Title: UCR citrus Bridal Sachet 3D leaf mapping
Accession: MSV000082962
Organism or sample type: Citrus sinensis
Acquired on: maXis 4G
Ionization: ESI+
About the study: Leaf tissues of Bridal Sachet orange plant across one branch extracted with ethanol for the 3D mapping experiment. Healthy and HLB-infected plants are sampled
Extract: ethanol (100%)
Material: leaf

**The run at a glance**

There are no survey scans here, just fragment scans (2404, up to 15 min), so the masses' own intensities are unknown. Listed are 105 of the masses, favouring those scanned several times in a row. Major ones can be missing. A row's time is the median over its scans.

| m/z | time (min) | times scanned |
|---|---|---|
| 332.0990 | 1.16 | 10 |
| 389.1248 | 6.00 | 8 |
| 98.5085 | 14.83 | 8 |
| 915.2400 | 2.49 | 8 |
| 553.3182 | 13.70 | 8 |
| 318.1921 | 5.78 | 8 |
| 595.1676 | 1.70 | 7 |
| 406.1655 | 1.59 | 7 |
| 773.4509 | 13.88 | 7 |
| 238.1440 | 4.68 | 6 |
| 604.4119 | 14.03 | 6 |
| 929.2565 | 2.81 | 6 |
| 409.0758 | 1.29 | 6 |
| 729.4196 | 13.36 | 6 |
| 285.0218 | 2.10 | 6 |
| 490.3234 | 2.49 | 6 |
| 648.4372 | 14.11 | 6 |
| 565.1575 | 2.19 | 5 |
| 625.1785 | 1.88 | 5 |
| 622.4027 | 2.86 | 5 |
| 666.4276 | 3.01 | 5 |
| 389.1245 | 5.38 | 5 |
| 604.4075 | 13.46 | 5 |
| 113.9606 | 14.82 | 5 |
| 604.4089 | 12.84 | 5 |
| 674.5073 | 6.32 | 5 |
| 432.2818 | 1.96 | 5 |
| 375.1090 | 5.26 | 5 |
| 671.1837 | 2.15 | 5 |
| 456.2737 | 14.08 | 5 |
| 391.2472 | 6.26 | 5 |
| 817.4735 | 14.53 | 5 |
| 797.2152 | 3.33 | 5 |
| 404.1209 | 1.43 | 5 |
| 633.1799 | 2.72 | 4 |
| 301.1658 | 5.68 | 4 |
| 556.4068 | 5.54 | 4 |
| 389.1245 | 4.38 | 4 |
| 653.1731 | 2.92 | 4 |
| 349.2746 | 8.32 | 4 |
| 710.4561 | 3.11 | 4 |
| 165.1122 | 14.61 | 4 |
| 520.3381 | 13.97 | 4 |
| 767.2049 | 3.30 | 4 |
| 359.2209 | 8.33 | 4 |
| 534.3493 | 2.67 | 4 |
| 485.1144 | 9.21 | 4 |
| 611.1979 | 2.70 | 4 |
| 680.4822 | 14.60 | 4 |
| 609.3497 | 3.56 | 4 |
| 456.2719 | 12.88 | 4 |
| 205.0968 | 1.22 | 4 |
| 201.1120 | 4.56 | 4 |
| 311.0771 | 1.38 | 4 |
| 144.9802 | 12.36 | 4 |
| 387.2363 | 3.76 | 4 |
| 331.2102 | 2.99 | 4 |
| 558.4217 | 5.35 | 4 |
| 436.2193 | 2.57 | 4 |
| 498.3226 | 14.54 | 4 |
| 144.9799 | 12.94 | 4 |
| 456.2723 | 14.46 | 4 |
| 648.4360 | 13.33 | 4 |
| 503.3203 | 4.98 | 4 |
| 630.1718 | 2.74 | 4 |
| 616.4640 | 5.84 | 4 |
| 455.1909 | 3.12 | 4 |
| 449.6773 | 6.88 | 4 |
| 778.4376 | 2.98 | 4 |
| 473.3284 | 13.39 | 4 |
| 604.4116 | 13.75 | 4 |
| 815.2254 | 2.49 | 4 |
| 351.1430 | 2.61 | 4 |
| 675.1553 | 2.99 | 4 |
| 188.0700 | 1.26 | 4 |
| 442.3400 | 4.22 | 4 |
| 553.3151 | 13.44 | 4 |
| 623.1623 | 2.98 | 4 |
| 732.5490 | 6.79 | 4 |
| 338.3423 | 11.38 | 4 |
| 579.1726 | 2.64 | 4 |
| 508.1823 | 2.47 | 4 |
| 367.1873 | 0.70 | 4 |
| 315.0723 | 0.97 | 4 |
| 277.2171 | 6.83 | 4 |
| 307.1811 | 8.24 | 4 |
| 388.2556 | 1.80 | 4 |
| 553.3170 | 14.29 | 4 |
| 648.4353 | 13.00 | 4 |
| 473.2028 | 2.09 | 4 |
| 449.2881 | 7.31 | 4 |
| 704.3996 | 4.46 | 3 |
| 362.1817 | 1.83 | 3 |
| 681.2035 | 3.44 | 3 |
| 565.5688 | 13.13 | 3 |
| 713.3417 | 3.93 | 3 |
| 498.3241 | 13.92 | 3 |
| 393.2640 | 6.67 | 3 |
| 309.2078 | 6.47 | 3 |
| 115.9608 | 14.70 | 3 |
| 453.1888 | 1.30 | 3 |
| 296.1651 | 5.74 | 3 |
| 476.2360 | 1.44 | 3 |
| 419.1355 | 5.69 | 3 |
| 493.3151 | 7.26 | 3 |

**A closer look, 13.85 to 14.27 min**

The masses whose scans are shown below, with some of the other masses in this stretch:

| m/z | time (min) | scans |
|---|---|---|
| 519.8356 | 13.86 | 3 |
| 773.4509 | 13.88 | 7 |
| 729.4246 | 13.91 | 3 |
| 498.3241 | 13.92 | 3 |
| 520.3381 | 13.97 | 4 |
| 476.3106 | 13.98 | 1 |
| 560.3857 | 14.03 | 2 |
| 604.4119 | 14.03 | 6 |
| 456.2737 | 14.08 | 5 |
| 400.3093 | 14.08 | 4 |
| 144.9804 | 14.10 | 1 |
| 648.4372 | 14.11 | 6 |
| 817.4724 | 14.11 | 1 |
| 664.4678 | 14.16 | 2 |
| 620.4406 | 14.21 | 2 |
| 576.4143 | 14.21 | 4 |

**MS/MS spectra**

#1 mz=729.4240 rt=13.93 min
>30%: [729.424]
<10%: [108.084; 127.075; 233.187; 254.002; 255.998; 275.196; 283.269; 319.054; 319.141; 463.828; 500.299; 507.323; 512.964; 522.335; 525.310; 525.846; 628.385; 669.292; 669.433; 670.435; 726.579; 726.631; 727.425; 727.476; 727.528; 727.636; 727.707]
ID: Tentative composition C36H66KO12+. Another ion of the same compound would help confirm this.

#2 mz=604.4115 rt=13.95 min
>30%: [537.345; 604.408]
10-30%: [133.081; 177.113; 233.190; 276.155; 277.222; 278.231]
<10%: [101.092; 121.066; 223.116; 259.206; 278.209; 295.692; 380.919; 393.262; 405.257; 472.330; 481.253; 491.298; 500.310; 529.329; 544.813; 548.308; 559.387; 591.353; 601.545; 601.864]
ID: Tentative composition C28H62NO10S+. The call may need more than this one scan.
Assigned peaks:
m/z 604.408 C28H62NO10S+ precursor
m/z 537.345 C27H53O8S+
m/z 491.298 C25H47O7S+
m/z 278.231 C14H32NO4+
m/z 278.209 C17H28NO2+
m/z 233.190 C16H25O+
m/z 177.113 C8H17O4+
m/z 121.066 C5H13OS+

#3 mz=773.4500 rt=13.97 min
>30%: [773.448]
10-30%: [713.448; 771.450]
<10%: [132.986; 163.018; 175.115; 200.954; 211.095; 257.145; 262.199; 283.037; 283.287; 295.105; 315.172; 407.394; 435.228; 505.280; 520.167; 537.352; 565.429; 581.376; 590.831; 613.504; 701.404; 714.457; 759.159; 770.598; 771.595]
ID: Tentative composition C41H66NaO12+. A better scan would help confirm this.

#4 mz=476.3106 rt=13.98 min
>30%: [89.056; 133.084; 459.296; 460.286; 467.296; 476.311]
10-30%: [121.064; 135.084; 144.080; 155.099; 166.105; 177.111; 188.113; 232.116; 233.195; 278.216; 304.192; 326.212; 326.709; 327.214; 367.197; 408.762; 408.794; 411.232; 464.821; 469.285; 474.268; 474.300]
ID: Tentative composition C20H46NO11+. A better scan would help confirm this. Some main peaks are unassigned, so the spectrum may be mixed.

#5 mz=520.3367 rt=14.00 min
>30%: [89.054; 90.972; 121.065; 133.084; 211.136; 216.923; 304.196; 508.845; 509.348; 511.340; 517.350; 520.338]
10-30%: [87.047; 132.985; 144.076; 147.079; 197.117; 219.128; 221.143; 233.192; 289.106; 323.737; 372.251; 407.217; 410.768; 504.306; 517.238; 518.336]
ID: Formula: undetermined. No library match.

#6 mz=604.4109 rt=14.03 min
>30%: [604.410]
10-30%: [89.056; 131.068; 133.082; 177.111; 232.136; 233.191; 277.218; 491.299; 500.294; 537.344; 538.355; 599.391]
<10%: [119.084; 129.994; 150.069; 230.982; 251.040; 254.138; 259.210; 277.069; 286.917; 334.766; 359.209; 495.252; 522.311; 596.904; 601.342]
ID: Tentative composition C28H62NO10S+. The call may need more than this one scan.

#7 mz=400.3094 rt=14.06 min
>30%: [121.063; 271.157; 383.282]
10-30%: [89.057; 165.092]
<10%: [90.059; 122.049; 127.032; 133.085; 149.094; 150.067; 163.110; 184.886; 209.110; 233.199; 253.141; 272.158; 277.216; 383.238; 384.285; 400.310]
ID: The ion is C22H42NO5+. A better scan would help confirm this. Some main peaks are unassigned, so the spectrum may be mixed.

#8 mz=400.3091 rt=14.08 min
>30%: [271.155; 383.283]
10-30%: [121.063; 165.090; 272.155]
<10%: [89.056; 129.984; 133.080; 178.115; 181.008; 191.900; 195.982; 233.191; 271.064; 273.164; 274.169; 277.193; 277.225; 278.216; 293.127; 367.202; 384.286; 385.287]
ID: The ion is C22H42NO5+. A better scan would help confirm this.
Assigned peaks:
m/z 271.155 C14H23O5+
m/z 165.090 C10H13O2+

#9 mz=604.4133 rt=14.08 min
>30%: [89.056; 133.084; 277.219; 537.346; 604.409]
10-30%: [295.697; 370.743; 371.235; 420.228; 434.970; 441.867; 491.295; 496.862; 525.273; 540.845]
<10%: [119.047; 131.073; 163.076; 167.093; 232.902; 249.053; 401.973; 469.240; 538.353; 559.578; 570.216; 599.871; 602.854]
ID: Tentative composition C28H62NO10S+. The call may need more than this one scan.

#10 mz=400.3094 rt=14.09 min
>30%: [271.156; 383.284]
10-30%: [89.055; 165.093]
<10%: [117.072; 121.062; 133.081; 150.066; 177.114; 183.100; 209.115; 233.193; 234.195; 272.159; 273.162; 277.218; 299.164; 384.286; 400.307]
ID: The ion is C22H42NO5+. A better scan would help confirm this.

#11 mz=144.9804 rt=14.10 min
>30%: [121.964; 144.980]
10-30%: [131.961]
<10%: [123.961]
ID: Likely inorganic or metal-containing ion. A better scan would help confirm this.

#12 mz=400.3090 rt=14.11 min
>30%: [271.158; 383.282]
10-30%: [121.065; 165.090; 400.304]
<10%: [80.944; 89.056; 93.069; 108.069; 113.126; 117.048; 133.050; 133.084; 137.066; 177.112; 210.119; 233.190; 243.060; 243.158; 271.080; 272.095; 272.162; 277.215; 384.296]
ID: The ion is C22H42NO5+. A better scan would help confirm this. Some main peaks are unassigned, so the spectrum may be mixed.

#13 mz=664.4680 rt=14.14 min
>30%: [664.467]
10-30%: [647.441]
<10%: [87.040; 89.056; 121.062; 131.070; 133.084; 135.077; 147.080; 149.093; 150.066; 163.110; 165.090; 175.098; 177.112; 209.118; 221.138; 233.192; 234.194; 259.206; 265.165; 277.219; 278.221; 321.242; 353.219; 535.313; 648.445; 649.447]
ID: The ion is C34H66NO11+.

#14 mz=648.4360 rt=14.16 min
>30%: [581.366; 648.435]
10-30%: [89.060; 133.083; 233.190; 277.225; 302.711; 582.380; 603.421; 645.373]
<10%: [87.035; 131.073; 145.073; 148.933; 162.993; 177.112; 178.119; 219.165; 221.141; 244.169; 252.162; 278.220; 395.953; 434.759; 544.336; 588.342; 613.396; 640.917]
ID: Tentative composition C33H62NO11+. The call may need more than this one scan.
Assigned peaks:
m/z 648.435 C33H62NO11+ precursor
m/z 613.396 C33H57O10+ loss of H2O + NH3
m/z 582.380 C28H56NO11+ loss of C5H6
m/z 581.366 C32H53O9+
m/z 244.169 C16H22NO+
m/z 233.190 C16H25O+
m/z 177.112 C8H17O4+
m/z 89.060 C4H9O2+

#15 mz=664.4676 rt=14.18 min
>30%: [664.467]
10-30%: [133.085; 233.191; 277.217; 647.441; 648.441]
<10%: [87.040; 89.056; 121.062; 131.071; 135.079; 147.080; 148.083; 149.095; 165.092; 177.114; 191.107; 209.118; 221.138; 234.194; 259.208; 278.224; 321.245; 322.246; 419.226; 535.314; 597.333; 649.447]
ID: The ion is C34H66NO11+. Likely class: Benzene and substituted derivatives.
Assigned peaks:
m/z 664.467 C34H66NO11+ precursor
m/z 535.314 C26H47O11+
m/z 277.217 C18H29O2+
m/z 233.191 C16H25O+
m/z 221.138 C10H21O5+
m/z 209.118 C12H17O3+
m/z 191.107 C12H15O2+
m/z 165.092 C10H13O2+
m/z 149.095 C10H13O+
m/z 147.080 C10H11O+
m/z 133.085 C6H13O3+

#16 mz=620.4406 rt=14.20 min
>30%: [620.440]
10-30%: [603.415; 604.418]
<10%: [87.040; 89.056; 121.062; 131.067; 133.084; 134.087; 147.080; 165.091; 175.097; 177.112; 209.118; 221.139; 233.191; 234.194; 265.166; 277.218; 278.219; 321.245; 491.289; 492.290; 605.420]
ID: The ion is C32H62NO10+.

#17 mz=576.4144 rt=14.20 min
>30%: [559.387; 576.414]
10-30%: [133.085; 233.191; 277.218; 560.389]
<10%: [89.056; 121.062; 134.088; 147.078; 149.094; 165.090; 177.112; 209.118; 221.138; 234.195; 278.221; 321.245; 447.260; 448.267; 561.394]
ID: [M+NH4]+ of C30H54O9, probably Anapoe-X-114, CC(C)(C)CC(C)(C)c1ccc(OCCOCCOCCOCCOCCOCCOCCOCCO)cc1. Likely class: Benzene and substituted derivatives.
Assigned peaks:
m/z 576.414 C30H58NO9+ precursor
m/z 559.387 C30H55O9+ loss of NH3
m/z 447.260 C22H39O9+ (*c1ccc(OCCOCCOCCOCCOCCOCCOCCOCCO)cc1)
m/z 277.218 C18H29O2+ (*CCOCCOc1ccc(C(C)(C)CC(C)(C)C)cc1)
m/z 233.191 C16H25O+ (*CCOc1ccc(C(C)(C)CC(C)(C)C)cc1)
m/z 221.138 C10H21O5+ (*CCOCCOCCOCCOCCO)
m/z 177.112 C8H17O4+ (*CCOCCOCCOCCO)
m/z 165.090 C10H13O2+
m/z 133.085 C6H13O3+ (*CCOCCOCCO)
Candidates for C30H54O9 [M+NH4]+, with the chance of each:
0.75 Anapoe-X-114, CC(C)(C)CC(C)(C)c1ccc(OCCOCCOCCOCCOCCOCCOCCOCCO)cc1
0.04 CCCCCCCCc1ccc(OCCOCCOCCOCCOCCOCCOCCOCCO)cc1
0.21 none of these

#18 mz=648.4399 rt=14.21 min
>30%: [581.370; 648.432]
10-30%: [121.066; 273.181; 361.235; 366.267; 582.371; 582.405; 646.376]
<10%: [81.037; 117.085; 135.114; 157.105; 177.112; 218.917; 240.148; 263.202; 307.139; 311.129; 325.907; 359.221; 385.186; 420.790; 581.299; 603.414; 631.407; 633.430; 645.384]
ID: Mass differences fit NH3 to 631.407, CH3NO to 603.414. Formula: undetermined. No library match.

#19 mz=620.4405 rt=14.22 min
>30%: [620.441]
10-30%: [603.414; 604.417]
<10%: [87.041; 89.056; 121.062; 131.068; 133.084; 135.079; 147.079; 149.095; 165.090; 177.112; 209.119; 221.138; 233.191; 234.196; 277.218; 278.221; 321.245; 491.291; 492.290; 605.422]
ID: [M+NH4]+ of C32H58O10; best candidate, uncertain: Igepal CA, CC(C)(C)CC(C)(C)c1ccc(OCCOCCOCCOCCOCCOCCOCCOCCOCCO)cc1. Likely class: Benzene and substituted derivatives.
Assigned peaks:
m/z 620.441 C32H62NO10+ precursor
m/z 603.414 C32H59O10+ loss of NH3
m/z 233.191 C16H25O+
m/z 221.138 C10H21O5+
m/z 177.112 C8H17O4+
m/z 165.090 C10H13O2+
m/z 147.079 C10H11O+
m/z 133.084 C6H13O3+
Candidates for C32H58O10 [M+NH4]+, with the chance of each:
0.60 Igepal CA, CC(C)(C)CC(C)(C)c1ccc(OCCOCCOCCOCCOCCOCCOCCOCCOCCO)cc1
0.13 CCCCCCCCc1ccc(OCCOCCOCCOCCOCCOCCOCCOCCOCCO)cc1
0.27 none of these

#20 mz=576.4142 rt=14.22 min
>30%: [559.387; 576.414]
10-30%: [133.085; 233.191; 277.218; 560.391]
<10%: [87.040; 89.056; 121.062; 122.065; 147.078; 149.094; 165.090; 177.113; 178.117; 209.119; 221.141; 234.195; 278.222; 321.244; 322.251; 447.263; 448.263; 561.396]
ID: [M+NH4]+ of C30H54O9, probably Anapoe-X-114, CC(C)(C)CC(C)(C)c1ccc(OCCOCCOCCOCCOCCOCCOCCOCCO)cc1. Likely class: Benzene and substituted derivatives.
Assigned peaks:
m/z 576.414 C30H58NO9+ precursor
m/z 559.387 C30H55O9+ loss of NH3
m/z 277.218 C18H29O2+ (*CCOCCOc1ccc(C(C)(C)CC(C)(C)C)cc1)
m/z 233.191 C16H25O+ (*CCOc1ccc(C(C)(C)CC(C)(C)C)cc1)
m/z 177.113 C8H17O4+ (*CCOCCOCCOCCO)
m/z 165.090 C10H13O2+
m/z 133.085 C6H13O3+ (*CCOCCOCCO)
Candidates for C30H54O9 [M+NH4]+, with the chance of each:
0.75 Anapoe-X-114, CC(C)(C)CC(C)(C)c1ccc(OCCOCCOCCOCCOCCOCCOCCOCCO)cc1
0.04 CCCCCCCCc1ccc(OCCOCCOCCOCCOCCOCCOCCOCCO)cc1
0.21 none of these

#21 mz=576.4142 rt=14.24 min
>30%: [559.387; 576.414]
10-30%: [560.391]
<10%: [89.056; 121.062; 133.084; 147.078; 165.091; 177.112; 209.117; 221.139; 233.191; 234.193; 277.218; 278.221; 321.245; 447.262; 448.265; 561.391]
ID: [M+NH4]+ of C30H54O9, probably Anapoe-X-114, CC(C)(C)CC(C)(C)c1ccc(OCCOCCOCCOCCOCCOCCOCCOCCO)cc1. Likely class: Benzene and substituted derivatives.
Assigned peaks:
m/z 576.414 C30H58NO9+ precursor
m/z 559.387 C30H55O9+ loss of NH3
m/z 233.191 C16H25O+ (*CCOc1ccc(C(C)(C)CC(C)(C)C)cc1)
m/z 221.139 C10H21O5+ (*CCOCCOCCOCCOCCO)
m/z 177.112 C8H17O4+ (*CCOCCOCCOCCO)
m/z 165.091 C10H13O2+
m/z 133.084 C6H13O3+ (*CCOCCOCCO)
Candidates for C30H54O9 [M+NH4]+, with the chance of each:
0.75 Anapoe-X-114, CC(C)(C)CC(C)(C)c1ccc(OCCOCCOCCOCCOCCOCCOCCOCCO)cc1
0.04 CCCCCCCCc1ccc(OCCOCCOCCOCCOCCOCCOCCOCCO)cc1
0.21 none of these

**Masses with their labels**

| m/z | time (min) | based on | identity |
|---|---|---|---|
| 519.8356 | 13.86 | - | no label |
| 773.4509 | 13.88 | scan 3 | tentatively C41H66NaO12+ |
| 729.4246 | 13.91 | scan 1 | tentatively C36H66KO12+ |
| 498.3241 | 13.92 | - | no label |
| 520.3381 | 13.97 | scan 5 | no label |
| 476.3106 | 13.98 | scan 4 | tentatively C20H46NO11+ (the spectrum may be mixed) |
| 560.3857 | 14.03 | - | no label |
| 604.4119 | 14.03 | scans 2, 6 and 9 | tentatively C28H62NO10S+ |
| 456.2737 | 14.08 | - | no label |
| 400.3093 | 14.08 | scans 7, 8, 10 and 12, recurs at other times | probably C22H42NO5+ (the spectrum may be mixed) (perhaps background, or a peak's tail) |
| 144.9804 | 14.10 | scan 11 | probably an inorganic or metal-containing ion |
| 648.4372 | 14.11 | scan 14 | tentatively C33H62NO11+ |
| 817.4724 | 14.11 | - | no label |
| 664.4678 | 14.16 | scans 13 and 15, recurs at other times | probably C34H66NO11+ (perhaps background, or a peak's tail) |
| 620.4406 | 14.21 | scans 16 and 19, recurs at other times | tentatively Igepal CA, C32H58O10 [M+NH4]+, usually a lab contaminant (perhaps background, or a peak's tail) |
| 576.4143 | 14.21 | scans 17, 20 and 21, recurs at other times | likely Anapoe-X-114, C30H54O9 [M+NH4]+, usually a lab contaminant (perhaps background, or a peak's tail) |